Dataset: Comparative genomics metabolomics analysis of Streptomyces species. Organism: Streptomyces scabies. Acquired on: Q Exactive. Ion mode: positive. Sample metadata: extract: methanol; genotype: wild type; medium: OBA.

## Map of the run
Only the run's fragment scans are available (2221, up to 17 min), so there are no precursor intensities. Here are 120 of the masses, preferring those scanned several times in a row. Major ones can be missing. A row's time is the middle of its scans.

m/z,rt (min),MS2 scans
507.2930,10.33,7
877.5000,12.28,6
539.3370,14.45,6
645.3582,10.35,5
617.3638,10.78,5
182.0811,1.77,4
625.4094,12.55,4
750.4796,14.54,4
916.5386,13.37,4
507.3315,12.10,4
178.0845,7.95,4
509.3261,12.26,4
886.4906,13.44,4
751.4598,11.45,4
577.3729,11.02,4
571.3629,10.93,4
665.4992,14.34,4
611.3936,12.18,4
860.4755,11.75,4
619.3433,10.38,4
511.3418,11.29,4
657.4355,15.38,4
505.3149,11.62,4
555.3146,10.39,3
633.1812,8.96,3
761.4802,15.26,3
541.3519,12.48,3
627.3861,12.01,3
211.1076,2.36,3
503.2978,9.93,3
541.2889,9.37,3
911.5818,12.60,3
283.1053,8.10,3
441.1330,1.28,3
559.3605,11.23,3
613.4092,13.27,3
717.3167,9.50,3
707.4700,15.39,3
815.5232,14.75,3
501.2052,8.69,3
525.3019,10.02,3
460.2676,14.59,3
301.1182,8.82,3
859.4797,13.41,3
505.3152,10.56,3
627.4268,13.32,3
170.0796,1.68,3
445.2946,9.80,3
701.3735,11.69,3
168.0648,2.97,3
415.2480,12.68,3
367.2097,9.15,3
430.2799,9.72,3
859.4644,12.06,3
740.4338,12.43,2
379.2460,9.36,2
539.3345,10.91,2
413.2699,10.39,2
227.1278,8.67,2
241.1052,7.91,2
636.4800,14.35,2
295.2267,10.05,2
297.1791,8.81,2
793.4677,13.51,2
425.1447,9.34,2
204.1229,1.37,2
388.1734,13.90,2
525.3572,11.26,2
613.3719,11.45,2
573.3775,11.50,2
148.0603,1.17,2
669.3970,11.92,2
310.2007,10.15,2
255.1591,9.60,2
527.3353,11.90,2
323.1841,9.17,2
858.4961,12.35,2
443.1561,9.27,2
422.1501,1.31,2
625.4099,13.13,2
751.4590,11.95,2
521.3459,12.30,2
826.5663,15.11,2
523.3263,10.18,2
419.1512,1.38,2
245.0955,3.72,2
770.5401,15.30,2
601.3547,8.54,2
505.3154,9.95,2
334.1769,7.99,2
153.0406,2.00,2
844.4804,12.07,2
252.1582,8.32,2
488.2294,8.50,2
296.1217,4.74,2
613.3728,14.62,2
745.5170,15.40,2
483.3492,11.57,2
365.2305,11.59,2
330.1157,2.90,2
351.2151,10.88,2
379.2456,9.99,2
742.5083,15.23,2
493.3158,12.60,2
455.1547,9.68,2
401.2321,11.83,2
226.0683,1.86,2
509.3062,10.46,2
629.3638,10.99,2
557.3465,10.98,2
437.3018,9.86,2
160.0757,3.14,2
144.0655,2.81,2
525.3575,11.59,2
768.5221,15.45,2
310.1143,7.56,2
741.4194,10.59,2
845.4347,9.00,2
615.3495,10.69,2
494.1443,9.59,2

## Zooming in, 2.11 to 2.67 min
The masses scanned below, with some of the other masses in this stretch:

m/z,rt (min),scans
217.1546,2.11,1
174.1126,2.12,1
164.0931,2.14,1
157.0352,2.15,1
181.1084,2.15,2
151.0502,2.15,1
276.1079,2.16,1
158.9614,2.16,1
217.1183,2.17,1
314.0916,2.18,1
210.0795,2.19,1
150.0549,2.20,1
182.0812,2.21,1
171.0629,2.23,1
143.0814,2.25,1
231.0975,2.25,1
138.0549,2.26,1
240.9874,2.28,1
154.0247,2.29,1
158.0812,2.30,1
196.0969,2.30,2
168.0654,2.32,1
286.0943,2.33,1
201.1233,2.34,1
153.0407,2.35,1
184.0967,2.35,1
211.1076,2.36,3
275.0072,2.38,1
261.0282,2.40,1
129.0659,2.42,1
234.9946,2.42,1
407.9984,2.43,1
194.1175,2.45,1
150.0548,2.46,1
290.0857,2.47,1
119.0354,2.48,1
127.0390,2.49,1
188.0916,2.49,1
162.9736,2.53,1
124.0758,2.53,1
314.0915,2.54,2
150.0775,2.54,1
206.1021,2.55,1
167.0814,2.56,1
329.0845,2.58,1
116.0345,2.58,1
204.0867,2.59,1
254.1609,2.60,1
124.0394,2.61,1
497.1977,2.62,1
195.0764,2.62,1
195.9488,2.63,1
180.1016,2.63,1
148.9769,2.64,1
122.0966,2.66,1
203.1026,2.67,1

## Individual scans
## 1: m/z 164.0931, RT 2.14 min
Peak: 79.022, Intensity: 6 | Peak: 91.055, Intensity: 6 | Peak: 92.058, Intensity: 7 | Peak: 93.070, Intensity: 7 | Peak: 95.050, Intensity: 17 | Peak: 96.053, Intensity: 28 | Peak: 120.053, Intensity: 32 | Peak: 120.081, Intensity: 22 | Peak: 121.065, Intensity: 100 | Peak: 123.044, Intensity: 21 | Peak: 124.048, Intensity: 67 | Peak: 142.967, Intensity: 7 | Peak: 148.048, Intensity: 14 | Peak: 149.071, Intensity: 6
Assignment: The ion is C7H10N5+. A better scan would help confirm this. Some main peaks are unassigned, so the spectrum may be mixed.

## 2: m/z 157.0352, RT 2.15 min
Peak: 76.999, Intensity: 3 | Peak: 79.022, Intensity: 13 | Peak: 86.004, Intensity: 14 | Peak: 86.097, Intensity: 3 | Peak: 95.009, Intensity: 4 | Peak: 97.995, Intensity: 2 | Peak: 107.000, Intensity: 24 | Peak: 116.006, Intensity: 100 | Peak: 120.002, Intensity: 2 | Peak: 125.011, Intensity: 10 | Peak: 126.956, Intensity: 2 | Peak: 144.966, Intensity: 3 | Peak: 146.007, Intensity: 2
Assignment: Best ion formula, uncertain: C4H13O2S2+. The call may need more than this one scan. Some main peaks are unassigned, so the spectrum may be mixed.

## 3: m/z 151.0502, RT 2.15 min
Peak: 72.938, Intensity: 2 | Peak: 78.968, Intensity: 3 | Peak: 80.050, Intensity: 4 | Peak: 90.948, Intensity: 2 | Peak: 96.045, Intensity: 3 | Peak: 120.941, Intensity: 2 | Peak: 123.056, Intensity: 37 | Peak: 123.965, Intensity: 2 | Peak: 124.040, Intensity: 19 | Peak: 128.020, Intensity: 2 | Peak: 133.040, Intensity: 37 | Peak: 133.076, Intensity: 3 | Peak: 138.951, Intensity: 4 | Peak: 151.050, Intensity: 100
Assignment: Likely formula C7H6N2O2 ([M+H]+, ion C7H7N2O2+). Confidence 0.86.
Annotated peaks:
- 151.050 precursor
- 133.040 C7H5N2O+ loss of H2O
- 124.040 C6H6NO2+ loss of HCN
- 123.056 C6H7N2O+ loss of CO
- 96.045 C5H6NO+ loss of C2HNO
- 80.050 C5H6N+ loss of C2HNO2

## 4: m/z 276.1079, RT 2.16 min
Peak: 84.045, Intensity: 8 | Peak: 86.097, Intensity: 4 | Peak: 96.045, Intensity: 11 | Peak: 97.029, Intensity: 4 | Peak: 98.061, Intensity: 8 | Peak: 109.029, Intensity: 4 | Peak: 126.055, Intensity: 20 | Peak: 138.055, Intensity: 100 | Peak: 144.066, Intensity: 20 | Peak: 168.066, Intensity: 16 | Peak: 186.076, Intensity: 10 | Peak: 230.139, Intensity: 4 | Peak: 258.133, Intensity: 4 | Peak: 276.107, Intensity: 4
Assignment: The ion is C11H18NO7+. Confidence 1.00.
Annotated peaks:
- 276.107 precursor
- 186.076 C8H12NO4+ loss of C3H6O3
- 168.066 C8H10NO3+
- 144.066 C6H10NO3+
- 138.055 C7H8NO2+
- 126.055 C6H8NO2+
- 98.061 C5H8NO+
- 97.029 C5H5O2+
- 96.045 C5H6NO+
- 84.045 C4H6NO+

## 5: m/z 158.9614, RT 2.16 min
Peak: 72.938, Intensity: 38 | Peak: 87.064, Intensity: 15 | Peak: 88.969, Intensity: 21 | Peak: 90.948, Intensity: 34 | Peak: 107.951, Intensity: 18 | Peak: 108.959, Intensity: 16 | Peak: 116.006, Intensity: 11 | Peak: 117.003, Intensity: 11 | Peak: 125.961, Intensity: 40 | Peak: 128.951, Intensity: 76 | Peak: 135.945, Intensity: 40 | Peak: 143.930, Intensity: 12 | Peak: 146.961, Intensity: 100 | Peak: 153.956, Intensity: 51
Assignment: Reads as salt cluster ion. Confidence 0.80.

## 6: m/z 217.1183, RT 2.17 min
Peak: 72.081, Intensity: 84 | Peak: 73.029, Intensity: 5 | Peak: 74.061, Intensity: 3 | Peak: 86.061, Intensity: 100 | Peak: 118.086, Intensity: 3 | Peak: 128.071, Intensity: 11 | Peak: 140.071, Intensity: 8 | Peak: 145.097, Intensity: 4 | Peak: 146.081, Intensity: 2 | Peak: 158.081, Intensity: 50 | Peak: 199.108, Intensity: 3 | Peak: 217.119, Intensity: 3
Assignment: Likely formula C9H16N2O4 ([M+H]+, ion C9H17N2O4+). Confidence 0.86.
Annotated peaks:
- 217.119 precursor
- 158.081 C7H12NO3+ loss of C2H5NO
- 140.071 C7H10NO2+ loss of C2H7NO2
- 128.071 C6H10NO2+ loss of C3H7NO2
- 86.061 C4H8NO+
- 73.029 C3H5O2+
- 72.081 C4H10N+

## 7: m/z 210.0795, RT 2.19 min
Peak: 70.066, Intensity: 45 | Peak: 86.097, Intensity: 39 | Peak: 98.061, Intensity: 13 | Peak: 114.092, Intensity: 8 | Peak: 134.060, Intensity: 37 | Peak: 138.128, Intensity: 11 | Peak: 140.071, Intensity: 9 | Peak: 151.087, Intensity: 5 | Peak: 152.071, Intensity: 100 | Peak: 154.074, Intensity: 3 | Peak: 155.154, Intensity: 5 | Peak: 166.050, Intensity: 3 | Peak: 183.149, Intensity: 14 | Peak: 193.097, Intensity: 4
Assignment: Best ion formula, uncertain: C7H16NO4S+. A better scan would help confirm this.

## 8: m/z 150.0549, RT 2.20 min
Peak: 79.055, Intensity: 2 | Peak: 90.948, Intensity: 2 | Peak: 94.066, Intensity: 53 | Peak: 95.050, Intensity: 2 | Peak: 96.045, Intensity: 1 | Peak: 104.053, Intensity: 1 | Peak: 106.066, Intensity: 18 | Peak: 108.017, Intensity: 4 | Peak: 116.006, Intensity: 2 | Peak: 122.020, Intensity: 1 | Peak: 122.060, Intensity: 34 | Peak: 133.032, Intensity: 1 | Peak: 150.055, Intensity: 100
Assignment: The ion is C8H8NO2+. Confidence 1.00.
Annotated peaks:
- 150.055 precursor
- 122.060 C7H8NO+ loss of CO
- 106.066 C7H8N+ loss of CO2
- 94.066 C6H8N+ loss of C2O2

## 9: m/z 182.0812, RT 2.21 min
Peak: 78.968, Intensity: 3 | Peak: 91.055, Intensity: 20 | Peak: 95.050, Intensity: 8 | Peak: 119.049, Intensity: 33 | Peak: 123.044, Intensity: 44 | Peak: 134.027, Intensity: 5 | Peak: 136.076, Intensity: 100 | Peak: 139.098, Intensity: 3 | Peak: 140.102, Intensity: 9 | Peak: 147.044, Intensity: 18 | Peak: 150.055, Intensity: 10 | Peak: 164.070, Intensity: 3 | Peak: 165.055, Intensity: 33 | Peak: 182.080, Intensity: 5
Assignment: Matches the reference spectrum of Tyrosine. Formula C9H11NO3, ion [M+H]+, structure C(c1ccc(O)cc1)C(N)C(=O)O.
Annotated peaks:
- 182.080 precursor
- 165.055 C9H9O3+ loss of NH3
- 147.044 C9H7O2+ loss of H2O + NH3
- 136.076 C8H10NO+ loss of CH2O2
- 123.044 C7H7O2+ loss of C2H5NO
- 119.049 C8H7O+ loss of CH5NO2
- 95.050 C6H7O+ loss of C3H5NO2
- 91.055 C7H7+ loss of C2H5NO3

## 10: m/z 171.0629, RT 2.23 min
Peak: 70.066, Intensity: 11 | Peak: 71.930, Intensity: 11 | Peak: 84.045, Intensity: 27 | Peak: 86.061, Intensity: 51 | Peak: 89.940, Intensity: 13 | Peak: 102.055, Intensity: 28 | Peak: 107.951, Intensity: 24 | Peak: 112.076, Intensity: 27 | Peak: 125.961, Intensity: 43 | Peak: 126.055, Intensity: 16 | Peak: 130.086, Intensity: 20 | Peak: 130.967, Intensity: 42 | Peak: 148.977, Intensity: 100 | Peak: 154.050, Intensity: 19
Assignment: Small ions: 126.055 C6H8NO2+, 102.055 C4H8NO2+. Formula: undetermined. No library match.

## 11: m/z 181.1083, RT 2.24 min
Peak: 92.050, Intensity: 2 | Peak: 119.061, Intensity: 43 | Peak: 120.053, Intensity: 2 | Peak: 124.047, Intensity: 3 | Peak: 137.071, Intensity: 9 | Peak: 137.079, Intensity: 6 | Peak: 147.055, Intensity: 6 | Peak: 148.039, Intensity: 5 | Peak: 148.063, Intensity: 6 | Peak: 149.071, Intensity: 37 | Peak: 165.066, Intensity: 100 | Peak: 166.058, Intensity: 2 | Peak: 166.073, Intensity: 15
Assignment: The ion is C8H13N4O+. A better scan would help confirm this. Some main peaks are unassigned, so the spectrum may be mixed.

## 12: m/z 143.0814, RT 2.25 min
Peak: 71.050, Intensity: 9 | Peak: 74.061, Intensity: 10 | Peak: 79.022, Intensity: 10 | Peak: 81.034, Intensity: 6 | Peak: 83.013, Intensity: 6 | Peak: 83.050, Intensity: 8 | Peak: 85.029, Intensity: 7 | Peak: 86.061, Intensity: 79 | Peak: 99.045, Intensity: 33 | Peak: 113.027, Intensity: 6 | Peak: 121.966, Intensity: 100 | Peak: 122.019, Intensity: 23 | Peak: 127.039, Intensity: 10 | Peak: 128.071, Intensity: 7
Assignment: The ion is C6H11N2O2+. Some main peaks are unassigned, so the spectrum may be mixed.

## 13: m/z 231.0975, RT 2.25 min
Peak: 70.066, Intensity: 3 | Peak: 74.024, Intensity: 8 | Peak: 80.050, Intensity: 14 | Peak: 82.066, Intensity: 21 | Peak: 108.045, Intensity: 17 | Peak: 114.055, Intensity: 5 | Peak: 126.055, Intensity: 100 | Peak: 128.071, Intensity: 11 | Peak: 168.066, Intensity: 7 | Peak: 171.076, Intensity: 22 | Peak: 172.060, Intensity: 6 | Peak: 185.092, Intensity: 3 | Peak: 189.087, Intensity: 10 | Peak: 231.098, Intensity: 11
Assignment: Likely formula C9H14N2O5 ([M+H]+, ion C9H15N2O5+). Confidence 0.86.
Annotated peaks:
- 231.098 precursor
- 189.087 C7H13N2O4+ loss of C2H2O
- 172.060 C7H10NO4+ loss of C2H5NO
- 171.076 C7H11N2O3+ loss of C2H4O2
- 168.066 C8H10NO3+ loss of CH5NO2
- 128.071 C6H10NO2+
- 126.055 C6H8NO2+
- 114.055 C5H8NO2+
- 108.045 C6H6NO+
- 82.066 C5H8N+
- 80.050 C5H6N+
- 74.024 C2H4NO2+

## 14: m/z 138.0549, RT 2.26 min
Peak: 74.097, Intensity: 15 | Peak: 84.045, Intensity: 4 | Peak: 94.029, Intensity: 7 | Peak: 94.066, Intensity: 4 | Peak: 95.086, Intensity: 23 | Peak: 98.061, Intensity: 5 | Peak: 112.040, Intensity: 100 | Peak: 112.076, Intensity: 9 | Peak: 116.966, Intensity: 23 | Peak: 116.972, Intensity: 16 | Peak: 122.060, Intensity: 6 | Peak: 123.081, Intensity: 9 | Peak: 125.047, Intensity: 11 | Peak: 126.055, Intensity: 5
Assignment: The ion is C7H8NO2+. Confidence 0.99.
Annotated peaks:
- 125.047 C6H7NO2+•
- 112.040 C5H6NO2+ loss of C2H2
- 94.066 C6H8N+ loss of CO2
- 94.029 C5H4NO+ loss of C2H4O
- 84.045 C4H6NO+ loss of C3H2O

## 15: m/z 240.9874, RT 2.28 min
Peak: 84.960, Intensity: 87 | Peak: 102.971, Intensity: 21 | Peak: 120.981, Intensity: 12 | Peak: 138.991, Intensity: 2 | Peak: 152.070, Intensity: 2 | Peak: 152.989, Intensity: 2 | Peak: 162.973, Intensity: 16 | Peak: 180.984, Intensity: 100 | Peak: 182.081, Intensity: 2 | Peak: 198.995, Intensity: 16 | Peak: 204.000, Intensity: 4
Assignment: Reads as inorganic or metal-containing ion. Confidence 0.80.

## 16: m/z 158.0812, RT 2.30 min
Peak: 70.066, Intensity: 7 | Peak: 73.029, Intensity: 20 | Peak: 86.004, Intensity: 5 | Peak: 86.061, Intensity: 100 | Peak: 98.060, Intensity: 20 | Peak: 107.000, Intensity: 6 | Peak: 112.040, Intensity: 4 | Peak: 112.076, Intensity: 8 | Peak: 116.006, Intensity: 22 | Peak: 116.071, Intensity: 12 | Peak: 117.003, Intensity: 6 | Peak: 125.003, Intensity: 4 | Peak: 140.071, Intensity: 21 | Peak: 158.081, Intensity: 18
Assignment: The ion is C7H12NO3+. Confidence 1.00.
Annotated peaks:
- 158.081 precursor
- 140.071 C7H10NO2+ loss of H2O
- 116.071 C5H10NO2+ loss of C2H2O
- 112.076 C6H10NO+ loss of CH2O2
- 112.040 C5H6NO2+ loss of C2H6O
- 98.060 C5H8NO+ loss of C2H4O2
- 86.061 C4H8NO+ loss of C3H4O2
- 73.029 C3H5O2+ loss of C4H7NO
- 70.066 C4H8N+ loss of C3H4O3

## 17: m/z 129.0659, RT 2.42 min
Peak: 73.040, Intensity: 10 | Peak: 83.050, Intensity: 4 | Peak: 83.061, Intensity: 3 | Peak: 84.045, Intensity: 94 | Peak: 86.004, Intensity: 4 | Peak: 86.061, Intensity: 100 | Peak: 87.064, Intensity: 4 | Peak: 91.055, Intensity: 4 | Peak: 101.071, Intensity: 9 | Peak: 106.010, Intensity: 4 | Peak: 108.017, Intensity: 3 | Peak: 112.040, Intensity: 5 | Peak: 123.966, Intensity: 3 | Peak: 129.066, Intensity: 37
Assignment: The ion is C5H9N2O2+. Confidence 1.00.
Ranked candidates:
- 0.46 5,6-dihydro thymine, CC1CNC(=O)NC1=O as [M+H]+
- 0.04 2-methyl-2,5-dihydropyrazine-3,6-diol, CC1NC(=O)CNC1=O as [M+H]+
- 0.03 beta-Ureidoisobutyric acid, CC(CNC(N)=O)C(=O)O as [M+H-H2O]+
- 0.47 none of these
Annotated peaks:
- 129.066 precursor
- 112.040 C5H6NO2+ loss of NH3
- 101.071 C4H9N2O+ loss of CO
- 86.061 C4H8NO+ loss of HNCO
- 84.045 C4H6NO+ loss of CH3NO
- 73.040 C2H5N2O+ loss of C3H4O

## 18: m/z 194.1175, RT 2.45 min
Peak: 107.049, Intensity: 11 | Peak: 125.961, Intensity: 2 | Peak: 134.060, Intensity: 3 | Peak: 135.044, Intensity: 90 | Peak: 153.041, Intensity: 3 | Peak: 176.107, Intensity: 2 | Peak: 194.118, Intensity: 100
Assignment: The ion is C11H16NO2+. Confidence 0.99.
Annotated peaks:
- 194.118 precursor
- 135.044 C8H7O2+ loss of C3H9N
- 107.049 C7H7O+ loss of C4H9NO

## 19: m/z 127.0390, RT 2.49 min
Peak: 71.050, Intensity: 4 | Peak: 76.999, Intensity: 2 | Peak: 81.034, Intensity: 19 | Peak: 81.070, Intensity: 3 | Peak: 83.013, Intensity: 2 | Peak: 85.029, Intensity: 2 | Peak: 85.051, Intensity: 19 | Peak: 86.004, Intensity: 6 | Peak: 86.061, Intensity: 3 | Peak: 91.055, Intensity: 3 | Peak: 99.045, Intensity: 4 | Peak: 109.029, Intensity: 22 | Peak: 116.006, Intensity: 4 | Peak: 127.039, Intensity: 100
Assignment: The ion is C6H7O3+. Confidence 1.00.
Annotated peaks:
- 127.039 precursor
- 109.029 C6H5O2+ loss of H2O
- 99.045 C5H7O2+ loss of CO
- 85.029 C4H5O2+ loss of C2H2O
- 83.013 C4H3O2+ loss of C2H4O
- 81.034 C5H5O+ loss of CH2O2
- 71.050 C4H7O+ loss of C2O2

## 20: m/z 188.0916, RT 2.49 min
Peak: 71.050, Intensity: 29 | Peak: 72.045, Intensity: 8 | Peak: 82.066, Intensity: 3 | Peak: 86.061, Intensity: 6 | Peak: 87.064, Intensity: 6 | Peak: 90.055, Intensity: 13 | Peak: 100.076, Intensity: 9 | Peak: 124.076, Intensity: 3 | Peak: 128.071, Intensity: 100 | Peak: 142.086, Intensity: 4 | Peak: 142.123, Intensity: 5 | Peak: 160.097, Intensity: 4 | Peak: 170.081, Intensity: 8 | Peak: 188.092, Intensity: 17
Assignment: The ion is C8H14NO4+. Confidence 1.00.
Annotated peaks:
- 188.092 precursor
- 170.081 C8H12NO3+ loss of H2O
- 160.097 C7H14NO3+ loss of CO
- 128.071 C6H10NO2+ loss of C2H4O2
- 100.076 C5H10NO+ loss of C3H4O3
- 90.055 C3H8NO2+ loss of C5H6O2
- 86.061 C4H8NO+
- 72.045 C3H6NO+
- 71.050 C4H7O+

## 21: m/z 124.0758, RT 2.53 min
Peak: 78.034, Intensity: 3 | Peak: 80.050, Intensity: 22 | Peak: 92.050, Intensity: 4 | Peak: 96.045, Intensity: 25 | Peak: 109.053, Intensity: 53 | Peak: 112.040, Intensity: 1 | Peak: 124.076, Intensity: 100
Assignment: Likely formula C7H9NO ([M+H]+, ion C7H10NO+). Confidence 0.95.
Ranked candidates for C7H9NO [M+H]+:
- 0.08 2-but-1-en-2-yl-1,3-oxazole, C=C(CC)c1ncco1
- 0.04 o-Anisidine, COc1ccccc1N
- 0.88 none of these
Annotated peaks:
- 124.076 precursor
- 109.053 C6H7NO+•
- 96.045 C5H6NO+ loss of C2H4
- 92.050 C6H6N+ loss of CH4O
- 80.050 C5H6N+ loss of C2H4O
- 78.034 C5H4N+ loss of C2H6O

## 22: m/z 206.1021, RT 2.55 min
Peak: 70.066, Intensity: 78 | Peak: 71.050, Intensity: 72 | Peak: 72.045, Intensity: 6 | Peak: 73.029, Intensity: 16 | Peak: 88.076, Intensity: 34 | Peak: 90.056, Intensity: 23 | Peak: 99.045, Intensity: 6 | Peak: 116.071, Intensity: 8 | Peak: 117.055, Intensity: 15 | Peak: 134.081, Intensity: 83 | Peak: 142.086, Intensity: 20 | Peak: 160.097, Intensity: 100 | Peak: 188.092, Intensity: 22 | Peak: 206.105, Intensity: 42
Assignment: Likely formula C8H15NO5 ([M+H]+, ion C8H16NO5+). Confidence 0.99.
Annotated peaks:
- 206.105 precursor
- 188.092 C8H14NO4+ loss of H2O
- 160.097 C7H14NO3+ loss of CH2O2
- 142.086 C7H12NO2+ loss of CH2O2 + H2O
- 134.081 C5H12NO3+ loss of C3H4O2
- 117.055 C5H9O3+ loss of C3H7NO2
- 116.071 C5H10NO2+ loss of C3H6O3
- 99.045 C5H7O2+
- 90.056 C3H8NO2+
- 88.076 C4H10NO+
- 73.029 C3H5O2+
- 72.045 C3H6NO+
- 71.050 C4H7O+
- 70.066 C4H8N+

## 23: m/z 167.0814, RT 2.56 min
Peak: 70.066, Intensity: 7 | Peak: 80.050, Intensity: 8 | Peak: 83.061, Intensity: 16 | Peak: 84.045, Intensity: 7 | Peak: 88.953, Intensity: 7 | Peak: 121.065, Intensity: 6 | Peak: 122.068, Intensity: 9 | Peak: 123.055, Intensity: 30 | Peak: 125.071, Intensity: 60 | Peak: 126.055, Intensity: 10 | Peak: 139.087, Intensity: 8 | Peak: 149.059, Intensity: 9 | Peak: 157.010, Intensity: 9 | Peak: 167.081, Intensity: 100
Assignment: The ion is C8H11N2O2+. Confidence 0.99.
Annotated peaks:
- 167.081 precursor
- 139.087 C7H11N2O+ loss of CO
- 126.055 C6H8NO2+ loss of C2H3N
- 125.071 C6H9N2O+ loss of C2H2O
- 123.055 C6H7N2O+ loss of C2H4O
- 84.045 C4H6NO+ loss of C4H5NO
- 83.061 C4H7N2+ loss of C4H4O2
- 80.050 C5H6N+ loss of C3H5NO2
- 70.066 C4H8N+ loss of C4H3NO2

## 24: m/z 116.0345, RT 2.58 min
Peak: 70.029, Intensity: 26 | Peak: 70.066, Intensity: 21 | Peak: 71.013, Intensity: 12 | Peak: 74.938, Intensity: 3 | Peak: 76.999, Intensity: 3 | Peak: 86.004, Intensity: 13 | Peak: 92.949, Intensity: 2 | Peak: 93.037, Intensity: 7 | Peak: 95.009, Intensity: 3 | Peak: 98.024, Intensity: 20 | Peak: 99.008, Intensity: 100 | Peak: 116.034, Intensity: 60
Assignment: Likely formula C4H5NO3 ([M+H]+, ion C4H6NO3+). Confidence 0.96.
Ranked candidates for C4H5NO3 [M+H]+:
- 0.35 Maleamic acid, NC(=O)C=CC(=O)O
- 0.04 1H-pyrrole-2,3,5-triol, Oc1cc(O)c(O)[nH]1
- 0.04 4-hydroxy-2-oxobut-3-enamide, NC(=O)C(=O)C=CO
- 0.57 none of these
Annotated peaks:
- 116.034 precursor
- 99.008 C4H3O3+ loss of NH3
- 98.024 C4H4NO2+ loss of H2O
- 71.013 C3H3O2+ loss of CH3NO
- 70.029 C3H4NO+ loss of CH2O2

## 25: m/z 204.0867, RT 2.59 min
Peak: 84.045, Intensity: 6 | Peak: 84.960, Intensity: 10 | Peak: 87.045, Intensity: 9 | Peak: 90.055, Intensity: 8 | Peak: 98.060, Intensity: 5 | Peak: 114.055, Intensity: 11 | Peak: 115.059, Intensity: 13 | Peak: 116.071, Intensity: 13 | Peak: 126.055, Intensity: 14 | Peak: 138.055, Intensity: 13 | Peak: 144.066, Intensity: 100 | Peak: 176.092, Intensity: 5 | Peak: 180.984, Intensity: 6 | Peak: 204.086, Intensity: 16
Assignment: The ion is C8H14NO5+. Confidence 1.00.
Annotated peaks:
- 204.086 precursor
- 176.092 C7H14NO4+ loss of CO
- 144.066 C6H10NO3+ loss of C2H4O2
- 138.055 C7H8NO2+
- 126.055 C6H8NO2+ loss of C2H6O3
- 116.071 C5H10NO2+ loss of C3H4O3
- 114.055 C5H8NO2+ loss of C3H6O3
- 98.060 C5H8NO+
- 90.055 C3H8NO2+
- 87.045 C4H7O2+
- 84.045 C4H6NO+

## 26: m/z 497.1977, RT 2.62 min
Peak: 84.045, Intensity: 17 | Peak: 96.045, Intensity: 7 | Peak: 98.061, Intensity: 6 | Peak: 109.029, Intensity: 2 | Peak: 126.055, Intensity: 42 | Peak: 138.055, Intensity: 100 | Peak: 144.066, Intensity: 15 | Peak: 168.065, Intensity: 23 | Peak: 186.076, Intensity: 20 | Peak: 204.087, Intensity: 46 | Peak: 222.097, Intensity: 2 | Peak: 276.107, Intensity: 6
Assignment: [M+H]+, C19H32N2O13, C(O)C1OC(OC2C(CO)OC(O)C(NC(C)=O)C2OC(C)C(=O)O)C(NC(C)=O)C(O)C1O, (NAG)(NAM)-None [level 2].
Annotated peaks:
- 204.087 C8H14NO5+ HexNAc oxonium
- 186.076 C8H12NO4+
- 168.065 C8H10NO3+
- 144.066 C6H10NO3+
- 138.055 C7H8NO2+
- 126.055 C6H8NO2+
- 98.061 C5H8NO+
- 84.045 C4H6NO+

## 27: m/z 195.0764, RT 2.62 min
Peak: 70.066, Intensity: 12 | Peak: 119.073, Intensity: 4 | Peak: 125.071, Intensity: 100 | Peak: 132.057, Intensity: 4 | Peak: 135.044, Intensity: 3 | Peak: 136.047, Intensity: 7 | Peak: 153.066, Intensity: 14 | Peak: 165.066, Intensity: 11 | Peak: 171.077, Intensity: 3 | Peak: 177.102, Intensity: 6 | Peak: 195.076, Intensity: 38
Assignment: The ion is C9H11N2O3+. Confidence 0.98.
Annotated peaks:
- 195.076 precursor
- 165.066 C8H9N2O2+ loss of CH2O
- 153.066 C7H9N2O2+ loss of C2H2O
- 125.071 C6H9N2O+ loss of C3H2O2
- 70.066 C4H8N+

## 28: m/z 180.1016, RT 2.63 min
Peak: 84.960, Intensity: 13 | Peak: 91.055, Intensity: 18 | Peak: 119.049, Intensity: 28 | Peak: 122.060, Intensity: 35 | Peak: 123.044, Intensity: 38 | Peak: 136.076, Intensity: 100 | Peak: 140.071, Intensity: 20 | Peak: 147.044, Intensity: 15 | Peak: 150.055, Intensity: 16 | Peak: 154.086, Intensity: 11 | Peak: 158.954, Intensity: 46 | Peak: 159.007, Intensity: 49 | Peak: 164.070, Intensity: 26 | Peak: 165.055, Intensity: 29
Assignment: Likely formula C10H13NO2 ([M+H]+, ion C10H14NO2+). Confidence 0.83.
Annotated peaks:
- 164.070 C9H10NO2+ loss of CH4
- 154.086 C8H12NO2+ loss of C2H2
- 150.055 C8H8NO2+ loss of C2H6
- 140.071 C7H10NO2+ loss of C3H4
- 136.076 C8H10NO+ loss of C2H4O
- 123.044 C7H7O2+ loss of C3H7N
- 122.060 C7H8NO+ loss of C3H6O
- 119.049 C8H7O+ loss of C2H7NO
- 91.055 C7H7+ loss of C3H7NO2

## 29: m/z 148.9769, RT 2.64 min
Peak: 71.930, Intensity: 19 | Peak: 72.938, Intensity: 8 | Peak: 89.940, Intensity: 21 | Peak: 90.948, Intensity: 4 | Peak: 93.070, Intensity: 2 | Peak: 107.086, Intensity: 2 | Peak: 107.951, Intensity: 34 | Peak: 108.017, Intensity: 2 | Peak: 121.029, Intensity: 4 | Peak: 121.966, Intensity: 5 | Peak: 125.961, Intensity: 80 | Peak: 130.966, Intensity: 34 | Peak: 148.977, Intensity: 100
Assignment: Reads as iron adduct ion (FeC2H7NO3+). Confidence 0.97.

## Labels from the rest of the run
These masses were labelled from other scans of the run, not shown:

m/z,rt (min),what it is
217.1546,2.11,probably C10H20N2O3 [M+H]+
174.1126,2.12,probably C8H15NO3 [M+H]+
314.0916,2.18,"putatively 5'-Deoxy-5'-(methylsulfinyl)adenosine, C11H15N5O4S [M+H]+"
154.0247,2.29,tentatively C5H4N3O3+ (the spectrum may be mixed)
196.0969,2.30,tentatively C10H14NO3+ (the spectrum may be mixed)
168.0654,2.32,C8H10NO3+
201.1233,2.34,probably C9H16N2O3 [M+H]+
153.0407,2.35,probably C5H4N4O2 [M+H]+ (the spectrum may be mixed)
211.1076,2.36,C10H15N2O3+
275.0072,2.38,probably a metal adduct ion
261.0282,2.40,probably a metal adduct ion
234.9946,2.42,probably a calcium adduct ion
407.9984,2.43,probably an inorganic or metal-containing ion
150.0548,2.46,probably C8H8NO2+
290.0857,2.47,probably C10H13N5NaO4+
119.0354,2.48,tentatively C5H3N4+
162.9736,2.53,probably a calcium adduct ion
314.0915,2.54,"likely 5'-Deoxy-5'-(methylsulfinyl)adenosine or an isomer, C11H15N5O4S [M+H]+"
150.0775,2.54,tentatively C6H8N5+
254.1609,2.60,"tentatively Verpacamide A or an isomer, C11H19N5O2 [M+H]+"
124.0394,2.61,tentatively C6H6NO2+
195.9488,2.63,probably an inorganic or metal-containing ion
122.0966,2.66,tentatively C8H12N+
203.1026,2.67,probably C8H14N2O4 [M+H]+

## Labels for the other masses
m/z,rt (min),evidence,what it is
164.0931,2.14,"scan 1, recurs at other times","probably C7H10N5+ (the spectrum may be mixed) (perhaps background, or a peak's tail)"
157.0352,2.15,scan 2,tentatively C4H13O2S2+ (the spectrum may be mixed)
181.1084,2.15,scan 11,probably C8H13N4O+ (the spectrum may be mixed)
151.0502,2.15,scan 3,probably C7H6N2O2 [M+H]+
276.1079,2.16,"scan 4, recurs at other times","C11H18NO7+ (perhaps background, or a peak's tail)"
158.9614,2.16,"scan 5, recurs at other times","probably a salt cluster ion (perhaps background, or a peak's tail)"
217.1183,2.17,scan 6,probably C9H16N2O4 [M+H]+
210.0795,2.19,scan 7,tentatively C7H16NO4S+
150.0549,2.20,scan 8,C8H8NO2+
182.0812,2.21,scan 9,"putatively Tyrosine, C9H11NO3 [M+H]+"
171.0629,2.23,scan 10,no label
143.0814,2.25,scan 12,probably C6H11N2O2+ (the spectrum may be mixed)
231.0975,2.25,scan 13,probably C9H14N2O5 [M+H]+
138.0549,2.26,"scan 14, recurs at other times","C7H8NO2+ (perhaps background, or a peak's tail)"
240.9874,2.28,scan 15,probably an inorganic or metal-containing ion
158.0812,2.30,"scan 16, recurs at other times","C7H12NO3+ (perhaps background, or a peak's tail)"
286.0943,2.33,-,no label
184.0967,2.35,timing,probably [M+H-NH3]+ of the molecule that gives 201.1233 (C9H16N2O3)
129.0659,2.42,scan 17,C5H9N2O2+
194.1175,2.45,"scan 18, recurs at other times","C11H16NO2+ (perhaps background, or a peak's tail)"
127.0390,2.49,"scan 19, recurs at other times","C6H7O3+ (perhaps background, or a peak's tail)"
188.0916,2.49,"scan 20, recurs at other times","C8H14NO4+ (perhaps background, or a peak's tail)"
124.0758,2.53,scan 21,probably C7H9NO [M+H]+
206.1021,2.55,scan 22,probably C8H15NO5 [M+H]+
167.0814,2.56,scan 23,C8H11N2O2+
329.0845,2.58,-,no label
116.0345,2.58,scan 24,probably C4H5NO3 [M+H]+
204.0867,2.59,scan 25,C8H14NO5+
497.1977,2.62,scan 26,"putatively (NAG)(NAM)-None, C19H32N2O13 [M+H]+"
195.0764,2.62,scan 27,C9H11N2O3+
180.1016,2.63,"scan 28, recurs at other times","probably C10H13NO2 [M+H]+ (perhaps background, or a peak's tail)"
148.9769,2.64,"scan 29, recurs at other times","probably an iron adduct ion (perhaps background, or a peak's tail)"

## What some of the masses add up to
- At 2.34 min, 2 masses probably come from one molecule, C9H16N2O3: 201.1233 [M+H]+ and 184.0967 [M+H-NH3]+.